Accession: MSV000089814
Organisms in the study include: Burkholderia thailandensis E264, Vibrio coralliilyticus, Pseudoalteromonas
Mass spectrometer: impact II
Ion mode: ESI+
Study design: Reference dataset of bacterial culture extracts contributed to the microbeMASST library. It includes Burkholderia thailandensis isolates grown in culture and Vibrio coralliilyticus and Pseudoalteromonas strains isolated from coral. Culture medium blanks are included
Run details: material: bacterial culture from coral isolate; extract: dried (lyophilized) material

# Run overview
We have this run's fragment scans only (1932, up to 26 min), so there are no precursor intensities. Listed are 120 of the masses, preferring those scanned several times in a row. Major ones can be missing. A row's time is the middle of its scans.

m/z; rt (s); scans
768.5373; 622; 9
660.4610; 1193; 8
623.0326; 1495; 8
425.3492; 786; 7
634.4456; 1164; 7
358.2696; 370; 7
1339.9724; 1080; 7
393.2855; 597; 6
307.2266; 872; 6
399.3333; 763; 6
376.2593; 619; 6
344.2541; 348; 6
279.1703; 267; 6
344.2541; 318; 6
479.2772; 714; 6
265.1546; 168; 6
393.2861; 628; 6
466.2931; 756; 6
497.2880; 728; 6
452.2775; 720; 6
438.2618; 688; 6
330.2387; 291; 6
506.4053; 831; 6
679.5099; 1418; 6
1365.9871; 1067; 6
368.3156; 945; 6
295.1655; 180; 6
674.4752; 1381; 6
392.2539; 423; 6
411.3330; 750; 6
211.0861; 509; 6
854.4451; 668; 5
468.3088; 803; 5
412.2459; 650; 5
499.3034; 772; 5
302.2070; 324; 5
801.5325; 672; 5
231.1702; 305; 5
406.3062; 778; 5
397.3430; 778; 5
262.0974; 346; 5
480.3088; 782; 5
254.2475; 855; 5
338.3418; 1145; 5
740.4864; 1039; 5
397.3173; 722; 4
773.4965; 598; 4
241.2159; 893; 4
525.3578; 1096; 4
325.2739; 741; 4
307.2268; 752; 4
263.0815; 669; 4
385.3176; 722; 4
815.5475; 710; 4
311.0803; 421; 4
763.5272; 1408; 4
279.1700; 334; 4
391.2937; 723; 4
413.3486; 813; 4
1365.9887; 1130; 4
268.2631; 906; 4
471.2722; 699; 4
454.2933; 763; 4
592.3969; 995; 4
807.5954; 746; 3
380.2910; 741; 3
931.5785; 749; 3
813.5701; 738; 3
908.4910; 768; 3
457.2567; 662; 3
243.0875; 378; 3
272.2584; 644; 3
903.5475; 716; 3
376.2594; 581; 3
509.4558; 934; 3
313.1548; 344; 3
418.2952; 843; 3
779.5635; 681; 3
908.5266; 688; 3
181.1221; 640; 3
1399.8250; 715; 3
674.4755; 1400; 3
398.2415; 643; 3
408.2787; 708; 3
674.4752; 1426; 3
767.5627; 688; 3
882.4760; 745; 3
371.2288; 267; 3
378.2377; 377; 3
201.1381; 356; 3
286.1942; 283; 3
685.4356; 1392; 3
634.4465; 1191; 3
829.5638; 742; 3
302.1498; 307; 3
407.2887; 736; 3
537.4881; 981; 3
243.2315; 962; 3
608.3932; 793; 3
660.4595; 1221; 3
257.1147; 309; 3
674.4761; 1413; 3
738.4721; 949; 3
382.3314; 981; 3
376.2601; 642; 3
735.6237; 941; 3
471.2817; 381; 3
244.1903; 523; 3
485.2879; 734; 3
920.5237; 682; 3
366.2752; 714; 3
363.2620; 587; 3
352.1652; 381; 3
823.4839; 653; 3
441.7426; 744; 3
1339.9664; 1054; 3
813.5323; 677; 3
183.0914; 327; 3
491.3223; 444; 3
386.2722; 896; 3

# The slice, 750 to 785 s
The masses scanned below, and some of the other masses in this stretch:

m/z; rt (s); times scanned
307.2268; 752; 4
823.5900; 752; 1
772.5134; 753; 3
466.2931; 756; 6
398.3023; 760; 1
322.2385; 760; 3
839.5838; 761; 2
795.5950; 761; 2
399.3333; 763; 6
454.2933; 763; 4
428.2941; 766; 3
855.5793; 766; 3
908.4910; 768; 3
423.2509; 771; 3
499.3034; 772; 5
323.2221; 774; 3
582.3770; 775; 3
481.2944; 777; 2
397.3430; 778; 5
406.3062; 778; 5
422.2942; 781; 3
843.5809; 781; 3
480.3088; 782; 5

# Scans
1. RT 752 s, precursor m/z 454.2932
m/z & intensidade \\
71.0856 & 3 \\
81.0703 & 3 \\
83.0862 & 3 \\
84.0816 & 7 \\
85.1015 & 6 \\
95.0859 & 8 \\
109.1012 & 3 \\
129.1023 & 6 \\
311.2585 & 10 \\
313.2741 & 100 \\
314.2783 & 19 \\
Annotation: lysophosphatidylethanolamine; LPE 16:0; C21H44NO7P; [M+H]+.
Fragment ions:
- 313.2741 C19H37O3+
- 311.2585 C19H35O3+
- 95.0859 C7H11+
- 85.1015 C6H13+
- 84.0816 C5H10N+

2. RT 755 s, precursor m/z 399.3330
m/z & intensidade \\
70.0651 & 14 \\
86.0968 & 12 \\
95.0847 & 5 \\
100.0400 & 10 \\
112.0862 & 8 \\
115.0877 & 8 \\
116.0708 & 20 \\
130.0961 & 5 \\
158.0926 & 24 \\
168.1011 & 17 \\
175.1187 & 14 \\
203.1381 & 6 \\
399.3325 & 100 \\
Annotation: Likely formula C21H42N4O3 ([M+H]+, ion C21H43N4O3+). Estimated probability 0.96. Likely class: Carboxylic acids and derivatives.
Fragment ions:
- 399.3325 C21H43N4O3+ precursor
- 203.1381 C9H19N2O3+
- 175.1187 C6H15N4O2+
- 168.1011 C9H14NO2+
- 158.0926 C6H12N3O2+
- 116.0708 C5H10NO2+
- 112.0862 C5H10N3+
- 100.0400 C4H6NO2+
- 95.0847 C7H11+
- 86.0968 C5H12N+
- 70.0651 C4H8N+

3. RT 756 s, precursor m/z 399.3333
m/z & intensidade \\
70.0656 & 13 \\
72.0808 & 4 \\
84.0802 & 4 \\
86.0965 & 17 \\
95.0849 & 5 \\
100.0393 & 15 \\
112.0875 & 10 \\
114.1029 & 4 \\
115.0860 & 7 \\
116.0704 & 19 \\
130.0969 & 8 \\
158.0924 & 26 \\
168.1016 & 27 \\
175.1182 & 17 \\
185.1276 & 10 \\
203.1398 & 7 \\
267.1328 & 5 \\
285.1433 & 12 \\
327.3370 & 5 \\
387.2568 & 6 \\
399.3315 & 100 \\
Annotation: Likely formula C21H42N4O3 ([M+H]+, ion C21H43N4O3+). Estimated probability 0.93. Likely class: Carboxylic acids and derivatives.
Fragment ions:
- 399.3315 C21H43N4O3+ precursor
- 327.3370 C20H43N2O+ (CN2O2 lost)
- 203.1398 C9H19N2O3+
- 185.1276 C9H17N2O2+
- 175.1182 C6H15N4O2+
- 168.1016 C9H14NO2+
- 158.0924 C6H12N3O2+
- 130.0969 C5H12N3O+
- 116.0704 C5H10NO2+
- 115.0860 C5H11N2O+
- 114.1029 C5H12N3+
- 112.0875 C5H10N3+
- 100.0393 C4H6NO2+
- 95.0849 C7H11+
- 86.0965 C5H12N+
- 84.0802 C5H10N+
- 72.0808 C4H10N+
- 70.0656 C4H8N+

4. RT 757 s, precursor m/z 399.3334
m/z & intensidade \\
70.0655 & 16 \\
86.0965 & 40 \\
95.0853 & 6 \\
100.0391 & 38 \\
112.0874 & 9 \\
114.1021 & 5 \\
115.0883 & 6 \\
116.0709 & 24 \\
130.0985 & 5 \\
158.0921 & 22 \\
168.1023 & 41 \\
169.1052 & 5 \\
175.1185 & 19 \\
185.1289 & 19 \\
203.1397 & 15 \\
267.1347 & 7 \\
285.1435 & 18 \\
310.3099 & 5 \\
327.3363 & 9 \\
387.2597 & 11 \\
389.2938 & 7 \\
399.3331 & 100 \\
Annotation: Likely formula C21H42N4O3 ([M+H]+, ion C21H43N4O3+). Estimated probability 0.93. Likely class: Carboxylic acids and derivatives. This scan alone may not settle the call.
Fragment ions:
- 399.3331 C21H43N4O3+ precursor
- 327.3363 C20H43N2O+ (CN2O2 lost)
- 310.3099 C20H40NO+ (CH3N3O2 lost)
- 203.1397 C9H19N2O3+
- 185.1289 C9H17N2O2+
- 175.1185 C6H15N4O2+
- 168.1023 C9H14NO2+
- 158.0921 C6H12N3O2+
- 116.0709 C5H10NO2+
- 114.1021 C5H12N3+
- 112.0874 C5H10N3+
- 100.0391 C4H6NO2+
- 95.0853 C7H11+
- 86.0965 C5H12N+
- 70.0655 C4H8N+

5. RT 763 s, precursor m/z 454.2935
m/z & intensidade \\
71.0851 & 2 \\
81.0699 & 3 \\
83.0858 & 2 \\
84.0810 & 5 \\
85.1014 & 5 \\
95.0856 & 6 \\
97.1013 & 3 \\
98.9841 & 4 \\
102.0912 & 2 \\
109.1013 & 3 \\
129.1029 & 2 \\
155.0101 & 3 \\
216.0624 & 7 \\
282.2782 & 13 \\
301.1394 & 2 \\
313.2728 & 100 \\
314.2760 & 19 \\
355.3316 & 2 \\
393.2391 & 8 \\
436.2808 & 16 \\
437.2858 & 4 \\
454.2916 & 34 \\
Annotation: [M+H]+ of LPE 16:0, C21H44NO7P (rule-based lipid annotation).
Fragment ions:
- 454.2916 C21H45NO7P+ precursor
- 436.2808 C21H43NO6P+ (H2O lost)
- 393.2391 C19H38O6P+ (C2H7NO lost)
- 313.2728 C19H37O3+
- 282.2782 C18H36NO+
- 216.0624 C5H15NO6P+
- 98.9841 H4O4P+
- 95.0856 C7H11+
- 85.1014 C6H13+
- 84.0810 C5H10N+

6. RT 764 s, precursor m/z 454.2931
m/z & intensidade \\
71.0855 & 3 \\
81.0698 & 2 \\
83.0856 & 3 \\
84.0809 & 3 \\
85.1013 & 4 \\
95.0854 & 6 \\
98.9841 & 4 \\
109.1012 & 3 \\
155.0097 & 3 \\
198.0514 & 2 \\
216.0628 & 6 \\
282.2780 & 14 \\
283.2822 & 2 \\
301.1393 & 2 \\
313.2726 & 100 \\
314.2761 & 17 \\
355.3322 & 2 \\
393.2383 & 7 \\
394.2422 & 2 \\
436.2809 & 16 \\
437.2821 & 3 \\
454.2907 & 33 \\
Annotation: Fragments are those of a lysophosphatidylethanolamine. Mass fits LPE 16:0, C21H44NO7P, as [M+H]+. Branching and the place of the chain on the backbone are not determined.
Fragment ions:
- 454.2907 C21H45NO7P+ precursor
- 436.2809 C21H43NO6P+ (H2O lost)
- 393.2383 C19H38O6P+ (C2H7NO lost)
- 313.2726 C19H37O3+
- 282.2780 C18H36NO+
- 216.0628 C5H15NO6P+
- 98.9841 H4O4P+
- 95.0854 C7H11+
- 85.1013 C6H13+

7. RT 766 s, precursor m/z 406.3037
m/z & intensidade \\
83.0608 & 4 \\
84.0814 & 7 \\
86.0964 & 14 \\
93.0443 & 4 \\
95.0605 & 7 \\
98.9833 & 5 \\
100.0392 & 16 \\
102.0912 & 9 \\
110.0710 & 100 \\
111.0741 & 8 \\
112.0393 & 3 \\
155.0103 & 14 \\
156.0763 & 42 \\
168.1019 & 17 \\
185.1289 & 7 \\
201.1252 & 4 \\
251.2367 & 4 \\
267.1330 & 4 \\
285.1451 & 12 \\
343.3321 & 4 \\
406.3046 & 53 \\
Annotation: Likely formula C23H39N3O3 ([M+H]+, ion C23H40N3O3+). Estimated probability 0.93. Likely class: Carboxylic acids and derivatives.
Fragment ions:
- 406.3046 C23H40N3O3+ precursor
- 251.2367 C17H31O+
- 185.1289 C9H17N2O2+
- 168.1019 C9H14NO2+
- 156.0763 C6H10N3O2+
- 110.0710 C5H8N3+
- 102.0912 C5H12NO+
- 100.0392 C4H6NO2+
- 95.0605 C5H7N2+
- 93.0443 C5H5N2+
- 86.0964 C5H12N+
- 84.0814 C5H10N+

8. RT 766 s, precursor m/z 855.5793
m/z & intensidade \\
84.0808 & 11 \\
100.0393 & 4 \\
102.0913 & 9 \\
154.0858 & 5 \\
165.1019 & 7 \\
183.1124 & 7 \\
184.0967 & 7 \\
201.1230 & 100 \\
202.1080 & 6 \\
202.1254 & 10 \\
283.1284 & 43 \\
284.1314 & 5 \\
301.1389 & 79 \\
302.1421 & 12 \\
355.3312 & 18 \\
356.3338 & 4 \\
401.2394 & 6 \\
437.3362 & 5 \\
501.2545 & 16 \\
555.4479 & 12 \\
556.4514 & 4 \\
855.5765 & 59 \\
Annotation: Small ions: 102.0913 C5H12NO+, 84.0808 C5H10N+.

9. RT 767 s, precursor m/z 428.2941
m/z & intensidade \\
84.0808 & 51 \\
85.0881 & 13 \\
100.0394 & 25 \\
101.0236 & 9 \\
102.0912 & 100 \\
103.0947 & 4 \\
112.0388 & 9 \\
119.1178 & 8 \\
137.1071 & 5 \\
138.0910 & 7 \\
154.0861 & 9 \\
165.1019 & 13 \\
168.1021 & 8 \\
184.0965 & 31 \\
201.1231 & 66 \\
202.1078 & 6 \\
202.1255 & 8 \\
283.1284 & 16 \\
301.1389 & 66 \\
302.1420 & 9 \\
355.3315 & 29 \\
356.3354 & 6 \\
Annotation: Small ions: 119.1178 C5H15N2O+, 112.0388 C5H6NO2+, 101.0236 C4H5O3+, 100.0394 C4H6NO2+, 84.0808 C5H10N+.

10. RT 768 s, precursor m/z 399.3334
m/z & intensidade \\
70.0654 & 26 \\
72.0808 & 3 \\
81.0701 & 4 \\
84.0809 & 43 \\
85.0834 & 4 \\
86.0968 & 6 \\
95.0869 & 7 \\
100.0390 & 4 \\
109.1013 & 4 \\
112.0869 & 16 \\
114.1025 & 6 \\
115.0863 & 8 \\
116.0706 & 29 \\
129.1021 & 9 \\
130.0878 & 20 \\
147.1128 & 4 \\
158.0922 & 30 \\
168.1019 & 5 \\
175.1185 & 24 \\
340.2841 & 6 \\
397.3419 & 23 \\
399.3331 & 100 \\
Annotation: Likely formula C21H42N4O3 ([M+H]+, ion C21H43N4O3+). Estimated probability 0.97. Likely class: Carboxylic acids and derivatives.
Fragment ions:
- 399.3331 C21H43N4O3+ precursor
- 340.2841 C20H38NO3+ (CH5N3 lost)
- 175.1185 C6H15N4O2+
- 168.1019 C9H14NO2+
- 158.0922 C6H12N3O2+
- 147.1128 C6H15N2O2+
- 129.1021 C6H13N2O+
- 116.0706 C5H10NO2+
- 115.0863 C5H11N2O+
- 114.1025 C5H12N3+
- 112.0869 C5H10N3+
- 109.1013 C8H13+
- 100.0390 C4H6NO2+
- 86.0968 C5H12N+
- 84.0809 C5H10N+
- 81.0701 C6H9+
- 72.0808 C4H10N+
- 70.0654 C4H8N+

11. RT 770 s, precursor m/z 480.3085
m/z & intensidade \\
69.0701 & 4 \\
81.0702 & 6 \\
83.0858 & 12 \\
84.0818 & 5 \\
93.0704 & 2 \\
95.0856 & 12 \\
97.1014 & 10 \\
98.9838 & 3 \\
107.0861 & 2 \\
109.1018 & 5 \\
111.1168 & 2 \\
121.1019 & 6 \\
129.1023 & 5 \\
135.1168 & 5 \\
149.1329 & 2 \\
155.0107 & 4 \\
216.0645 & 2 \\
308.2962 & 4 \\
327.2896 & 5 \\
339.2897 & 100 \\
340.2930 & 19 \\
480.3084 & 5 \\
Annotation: [M+H]+ of LPE 18:1, C23H46NO7P (rule-based lipid annotation).
Fragment ions:
- 480.3084 C23H47NO7P+ precursor
- 339.2897 C21H39O3+
- 327.2896 C20H39O3+
- 135.1168 C10H15+
- 121.1019 C9H13+
- 109.1018 C8H13+
- 97.1014 C7H13+
- 95.0856 C7H11+
- 83.0858 C6H11+
- 81.0702 C6H9+

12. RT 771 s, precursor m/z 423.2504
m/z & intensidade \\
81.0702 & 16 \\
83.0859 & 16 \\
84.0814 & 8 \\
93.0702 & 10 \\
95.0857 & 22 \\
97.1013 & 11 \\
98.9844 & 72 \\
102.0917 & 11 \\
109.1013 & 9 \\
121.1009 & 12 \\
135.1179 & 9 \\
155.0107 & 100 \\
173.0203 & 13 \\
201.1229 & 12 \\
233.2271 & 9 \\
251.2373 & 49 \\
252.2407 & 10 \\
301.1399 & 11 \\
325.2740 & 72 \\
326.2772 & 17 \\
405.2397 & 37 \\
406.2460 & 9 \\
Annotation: Tentatively the lipid LPA 17:1 (C20H39O7P, [M+H]+). Estimated probability 0.54.
Fragment ions:
- 405.2397 C20H38O6P+ (H2O lost)
- 325.2740 C20H37O3+ (H3PO4 lost)
- 301.1399 C11H26O7P+
- 251.2373 C17H31O+
- 233.2271 C17H29+
- 173.0203 C3H10O6P+
- 155.0107 C3H8O5P+
- 121.1009 C9H13+
- 109.1013 C8H13+
- 98.9844 H4O4P+
- 97.1013 C7H13+
- 95.0857 C7H11+
- 93.0702 C7H9+
- 83.0859 C6H11+
- 81.0702 C6H9+

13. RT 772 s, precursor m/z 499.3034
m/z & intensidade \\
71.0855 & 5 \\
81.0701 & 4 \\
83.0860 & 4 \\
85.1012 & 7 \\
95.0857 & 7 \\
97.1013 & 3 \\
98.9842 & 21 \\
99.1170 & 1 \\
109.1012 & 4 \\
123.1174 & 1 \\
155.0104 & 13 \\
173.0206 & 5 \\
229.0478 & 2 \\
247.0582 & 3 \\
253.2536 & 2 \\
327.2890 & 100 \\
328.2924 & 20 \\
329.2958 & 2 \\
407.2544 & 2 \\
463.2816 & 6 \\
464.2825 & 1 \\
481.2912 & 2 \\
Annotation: Tentatively the lipid LPG 17:0 (C23H47O9P, [M+H]+). Estimated probability 0.95.
Fragment ions:
- 463.2816 C23H44O7P+ (2 H2O lost)
- 327.2890 C20H39O3+
- 173.0206 C3H10O6P+
- 155.0104 C3H8O5P+
- 109.1012 C8H13+
- 98.9842 H4O4P+
- 95.0857 C7H11+
- 85.1012 C6H13+
- 71.0855 C5H11+

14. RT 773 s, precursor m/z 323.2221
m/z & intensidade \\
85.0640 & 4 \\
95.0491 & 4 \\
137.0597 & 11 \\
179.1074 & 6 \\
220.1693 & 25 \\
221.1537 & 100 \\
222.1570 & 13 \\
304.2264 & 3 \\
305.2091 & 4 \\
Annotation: Best ion formula, uncertain: C19H31O4+. Estimated probability 0.60.
Fragment ions:
- 221.1537 C14H21O2+
- 179.1074 C11H15O2+
- 137.0597 C8H9O2+

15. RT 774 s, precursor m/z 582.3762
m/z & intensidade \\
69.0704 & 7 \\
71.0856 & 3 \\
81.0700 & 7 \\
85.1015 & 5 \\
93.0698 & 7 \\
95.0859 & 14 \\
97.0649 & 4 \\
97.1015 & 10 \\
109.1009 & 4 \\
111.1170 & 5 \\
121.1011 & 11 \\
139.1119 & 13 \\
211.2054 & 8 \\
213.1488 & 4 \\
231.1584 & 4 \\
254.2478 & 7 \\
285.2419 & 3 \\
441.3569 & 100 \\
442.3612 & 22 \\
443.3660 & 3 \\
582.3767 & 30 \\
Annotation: Ion formula C28H57NO9P+; adduct and structure open. Estimated probability 0.97.
Fragment ions:
- 582.3767 C28H57NO9P+ precursor
- 441.3569 C26H49O5+
- 254.2478 C16H32NO+
- 231.1584 C12H23O4+
- 211.2054 C14H27O+
- 139.1119 C9H15O+
- 121.1011 C9H13+
- 111.1170 C8H15+
- 97.1015 C7H13+
- 97.0649 C6H9O+
- 95.0859 C7H11+
- 93.0698 C7H9+
- 85.1015 C6H13+
- 81.0700 C6H9+
- 69.0704 C5H9+

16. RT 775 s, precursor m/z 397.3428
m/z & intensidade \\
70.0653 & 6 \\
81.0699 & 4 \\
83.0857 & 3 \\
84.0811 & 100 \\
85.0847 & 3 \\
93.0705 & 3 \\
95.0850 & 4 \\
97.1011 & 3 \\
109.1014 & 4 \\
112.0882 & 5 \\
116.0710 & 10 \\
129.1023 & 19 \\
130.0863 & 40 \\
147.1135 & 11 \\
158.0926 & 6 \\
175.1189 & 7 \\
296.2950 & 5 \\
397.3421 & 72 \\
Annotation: Likely the lipid FA 17:1 amide of lysine (C23H44N2O3, [M+H]+). Estimated probability 0.76.
Fragment ions:
- 397.3421 C23H45N2O3+ precursor
- 296.2950 C19H38NO+
- 147.1135 C6H15N2O2+
- 130.0863 C6H12NO2+
- 129.1023 C6H13N2O+
- 116.0710 C5H10NO2+
- 95.0850 C7H11+
- 84.0811 C5H10N+
- 81.0699 C6H9+
- 70.0653 C4H8N+

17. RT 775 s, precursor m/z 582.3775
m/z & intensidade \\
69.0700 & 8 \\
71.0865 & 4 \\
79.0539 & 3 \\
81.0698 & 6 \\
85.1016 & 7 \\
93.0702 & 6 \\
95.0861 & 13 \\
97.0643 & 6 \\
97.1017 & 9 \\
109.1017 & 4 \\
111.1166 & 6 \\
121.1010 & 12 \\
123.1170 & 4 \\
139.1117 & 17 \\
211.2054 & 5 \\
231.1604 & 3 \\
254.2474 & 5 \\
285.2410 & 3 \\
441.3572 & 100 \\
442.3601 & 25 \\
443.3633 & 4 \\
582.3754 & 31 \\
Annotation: Ion formula C28H57NO9P+; adduct and structure open. Estimated probability 0.97. Likely class: Glycerophospholipids.
Fragment ions:
- 582.3754 C28H57NO9P+ precursor
- 441.3572 C26H49O5+
- 254.2474 C16H32NO+
- 211.2054 C14H27O+
- 139.1117 C9H15O+
- 123.1170 C9H15+
- 121.1010 C9H13+
- 111.1166 C8H15+
- 97.1017 C7H13+
- 97.0643 C6H9O+
- 95.0861 C7H11+
- 93.0702 C7H9+
- 85.1016 C6H13+
- 81.0698 C6H9+
- 69.0700 C5H9+

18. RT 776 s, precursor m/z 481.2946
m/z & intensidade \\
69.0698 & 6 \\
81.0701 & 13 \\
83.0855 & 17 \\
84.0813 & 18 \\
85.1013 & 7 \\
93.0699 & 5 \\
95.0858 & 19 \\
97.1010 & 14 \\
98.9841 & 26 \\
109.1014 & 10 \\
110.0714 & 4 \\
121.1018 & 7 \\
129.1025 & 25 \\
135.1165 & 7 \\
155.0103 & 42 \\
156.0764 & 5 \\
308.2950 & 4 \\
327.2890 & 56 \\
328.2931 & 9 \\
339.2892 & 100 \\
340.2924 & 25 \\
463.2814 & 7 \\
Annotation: Small ions: 135.1165 C10H15+, 129.1025 C6H13N2O+, 121.1018 C9H13+, 109.1014 C8H13+, 97.1010 C7H13+, 95.0858 C7H11+, 85.1013 C6H13+, 84.0813 C5H10N+, 83.0855 C6H11+, 81.0701 C6H9+, 69.0698 C5H9+.

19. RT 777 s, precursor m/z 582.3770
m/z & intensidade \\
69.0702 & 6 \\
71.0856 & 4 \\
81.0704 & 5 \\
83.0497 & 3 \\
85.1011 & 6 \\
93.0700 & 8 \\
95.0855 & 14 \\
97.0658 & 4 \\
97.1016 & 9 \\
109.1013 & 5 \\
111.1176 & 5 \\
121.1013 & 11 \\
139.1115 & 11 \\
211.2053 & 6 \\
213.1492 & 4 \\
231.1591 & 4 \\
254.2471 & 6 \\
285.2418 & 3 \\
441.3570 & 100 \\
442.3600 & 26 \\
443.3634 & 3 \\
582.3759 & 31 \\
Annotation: Ion formula C28H57NO9P+; adduct and structure open. Estimated probability 0.97. Likely class: Glycerophospholipids.
Fragment ions:
- 582.3759 C28H57NO9P+ precursor
- 441.3570 C26H49O5+
- 254.2471 C16H32NO+
- 211.2053 C14H27O+
- 139.1115 C9H15O+
- 121.1013 C9H13+
- 111.1176 C8H15+
- 109.1013 C8H13+
- 97.1016 C7H13+
- 95.0855 C7H11+
- 93.0700 C7H9+
- 85.1011 C6H13+
- 81.0704 C6H9+
- 69.0702 C5H9+

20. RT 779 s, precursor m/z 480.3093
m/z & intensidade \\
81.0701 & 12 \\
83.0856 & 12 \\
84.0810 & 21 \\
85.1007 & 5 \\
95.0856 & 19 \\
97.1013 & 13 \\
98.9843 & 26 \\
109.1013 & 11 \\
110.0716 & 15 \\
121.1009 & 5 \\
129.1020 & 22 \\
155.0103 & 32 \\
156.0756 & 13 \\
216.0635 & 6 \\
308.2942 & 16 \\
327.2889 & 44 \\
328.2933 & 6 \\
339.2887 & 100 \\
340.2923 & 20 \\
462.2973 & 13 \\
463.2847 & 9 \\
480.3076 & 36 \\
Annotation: LPE 18:1, C23H46NO7P, [M+H]+; lysophosphatidylethanolamine by its class-specific fragments.
Fragment ions:
- 480.3076 C23H47NO7P+ precursor
- 462.2973 C23H45NO6P+ (H2O lost)
- 339.2887 C21H39O3+
- 327.2889 C20H39O3+
- 308.2942 C20H38NO+
- 216.0635 C5H15NO6P+
- 155.0103 C3H8O5P+
- 121.1009 C9H13+
- 109.1013 C8H13+
- 98.9843 H4O4P+
- 97.1013 C7H13+
- 95.0856 C7H11+
- 85.1007 C6H13+
- 84.0810 C5H10N+
- 83.0856 C6H11+
- 81.0701 C6H9+

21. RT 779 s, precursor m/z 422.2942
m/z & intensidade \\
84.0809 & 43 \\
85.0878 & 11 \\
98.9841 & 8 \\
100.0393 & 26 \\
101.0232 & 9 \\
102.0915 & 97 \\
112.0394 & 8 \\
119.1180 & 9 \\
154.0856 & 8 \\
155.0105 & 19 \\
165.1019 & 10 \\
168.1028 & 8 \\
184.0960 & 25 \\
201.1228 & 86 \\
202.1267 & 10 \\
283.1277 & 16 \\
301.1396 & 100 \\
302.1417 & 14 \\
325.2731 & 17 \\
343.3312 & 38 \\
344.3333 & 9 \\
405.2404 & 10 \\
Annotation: Small ions: 119.1180 C5H15N2O+, 112.0394 C5H6NO2+, 102.0915 C5H12NO+, 101.0232 C4H5O3+, 100.0393 C4H6NO2+, 84.0809 C5H10N+.

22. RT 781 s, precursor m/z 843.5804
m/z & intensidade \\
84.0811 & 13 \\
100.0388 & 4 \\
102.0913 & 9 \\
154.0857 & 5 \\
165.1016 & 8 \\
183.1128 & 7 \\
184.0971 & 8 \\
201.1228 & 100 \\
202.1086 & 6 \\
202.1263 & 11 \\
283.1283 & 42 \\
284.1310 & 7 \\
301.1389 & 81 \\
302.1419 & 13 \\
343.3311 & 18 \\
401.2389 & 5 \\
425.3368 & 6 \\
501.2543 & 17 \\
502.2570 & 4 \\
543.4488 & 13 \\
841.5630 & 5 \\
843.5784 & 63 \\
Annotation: Best ion formula, uncertain: C42H79N6O11+. Estimated probability 0.59.
Fragment ions:
- 843.5784 C42H79N6O11+ precursor
- 543.4488 C29H59N4O5+
- 501.2543 C22H37N4O9+
- 343.3311 C20H43N2O2+
- 301.1389 C13H21N2O6+
- 283.1283 C13H19N2O5+
- 202.1086 C10H12N5+
- 201.1228 C9H17N2O3+
- 184.0971 C9H14NO3+
- 183.1128 C9H15N2O2+
- 165.1016 C9H13N2O+
- 154.0857 C8H12NO2+
- 102.0913 C5H12NO+
- 100.0388 C4H6NO2+
- 84.0811 C5H10N+

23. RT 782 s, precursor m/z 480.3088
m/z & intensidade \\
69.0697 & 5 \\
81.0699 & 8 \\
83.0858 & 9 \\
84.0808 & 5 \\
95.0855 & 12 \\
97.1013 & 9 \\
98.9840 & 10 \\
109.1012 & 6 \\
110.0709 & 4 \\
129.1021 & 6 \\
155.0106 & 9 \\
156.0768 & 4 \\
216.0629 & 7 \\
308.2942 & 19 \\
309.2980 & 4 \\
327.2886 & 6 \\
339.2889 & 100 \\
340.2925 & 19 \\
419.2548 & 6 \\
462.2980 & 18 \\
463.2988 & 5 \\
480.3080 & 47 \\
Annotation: Fragments are those of a lysophosphatidylethanolamine. Mass fits LPE 18:1, C23H46NO7P, as [M+H]+.
Fragment ions:
- 480.3080 C23H47NO7P+ precursor
- 462.2980 C23H45NO6P+ (H2O lost)
- 419.2548 C21H40O6P+ (C2H7NO lost)
- 339.2889 C21H39O3+
- 327.2886 C20H39O3+
- 308.2942 C20H38NO+
- 216.0629 C5H15NO6P+
- 155.0106 C3H8O5P+
- 109.1012 C8H13+
- 98.9840 H4O4P+
- 97.1013 C7H13+
- 95.0855 C7H11+
- 84.0808 C5H10N+
- 83.0858 C6H11+
- 81.0699 C6H9+
- 69.0697 C5H9+

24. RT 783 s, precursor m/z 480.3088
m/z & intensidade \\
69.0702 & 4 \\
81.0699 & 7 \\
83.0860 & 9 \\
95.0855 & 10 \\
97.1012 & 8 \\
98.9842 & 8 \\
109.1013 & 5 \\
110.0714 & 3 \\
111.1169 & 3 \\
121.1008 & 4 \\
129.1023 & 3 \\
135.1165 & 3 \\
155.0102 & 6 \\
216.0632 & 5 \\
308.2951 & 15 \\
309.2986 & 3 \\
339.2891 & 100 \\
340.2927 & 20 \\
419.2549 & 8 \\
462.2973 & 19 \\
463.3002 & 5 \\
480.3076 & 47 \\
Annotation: Lipid: LPE 18:1 (C23H46NO7P, [M+H]+). The chain is known only by its carbons and double bonds.
Fragment ions:
- 480.3076 C23H47NO7P+ precursor
- 462.2973 C23H45NO6P+ (H2O lost)
- 419.2549 C21H40O6P+ (C2H7NO lost)
- 339.2891 C21H39O3+
- 308.2951 C20H38NO+
- 216.0632 C5H15NO6P+
- 155.0102 C3H8O5P+
- 109.1013 C8H13+
- 98.9842 H4O4P+
- 97.1012 C7H13+
- 95.0855 C7H11+
- 83.0860 C6H11+
- 81.0699 C6H9+
- 69.0702 C5H9+

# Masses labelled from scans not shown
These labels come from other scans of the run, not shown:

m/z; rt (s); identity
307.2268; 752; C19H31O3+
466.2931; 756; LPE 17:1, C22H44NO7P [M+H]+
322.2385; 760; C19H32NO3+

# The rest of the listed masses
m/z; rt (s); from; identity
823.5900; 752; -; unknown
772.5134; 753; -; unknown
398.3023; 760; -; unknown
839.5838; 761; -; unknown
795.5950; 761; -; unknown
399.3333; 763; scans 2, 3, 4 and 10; probably C21H42N4O3 [M+H]+
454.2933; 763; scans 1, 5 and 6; LPE 16:0, C21H44NO7P [M+H]+
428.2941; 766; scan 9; unknown
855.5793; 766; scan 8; unknown
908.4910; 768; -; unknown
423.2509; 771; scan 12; tentatively LPA 17:1, C20H39O7P [M+H]+
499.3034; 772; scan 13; tentatively LPG 17:0, C23H47O9P [M+H]+
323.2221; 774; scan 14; tentatively C19H31O4+
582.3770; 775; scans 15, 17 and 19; C28H57NO9P+
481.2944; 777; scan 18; unknown
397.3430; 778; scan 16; likely FA 17:1 amide of lysine, C23H44N2O3 [M+H]+
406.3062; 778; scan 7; probably C23H39N3O3 [M+H]+
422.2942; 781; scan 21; unknown
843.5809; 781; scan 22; tentatively C42H79N6O11+
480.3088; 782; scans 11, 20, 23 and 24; LPE 18:1, C23H46NO7P [M+H]+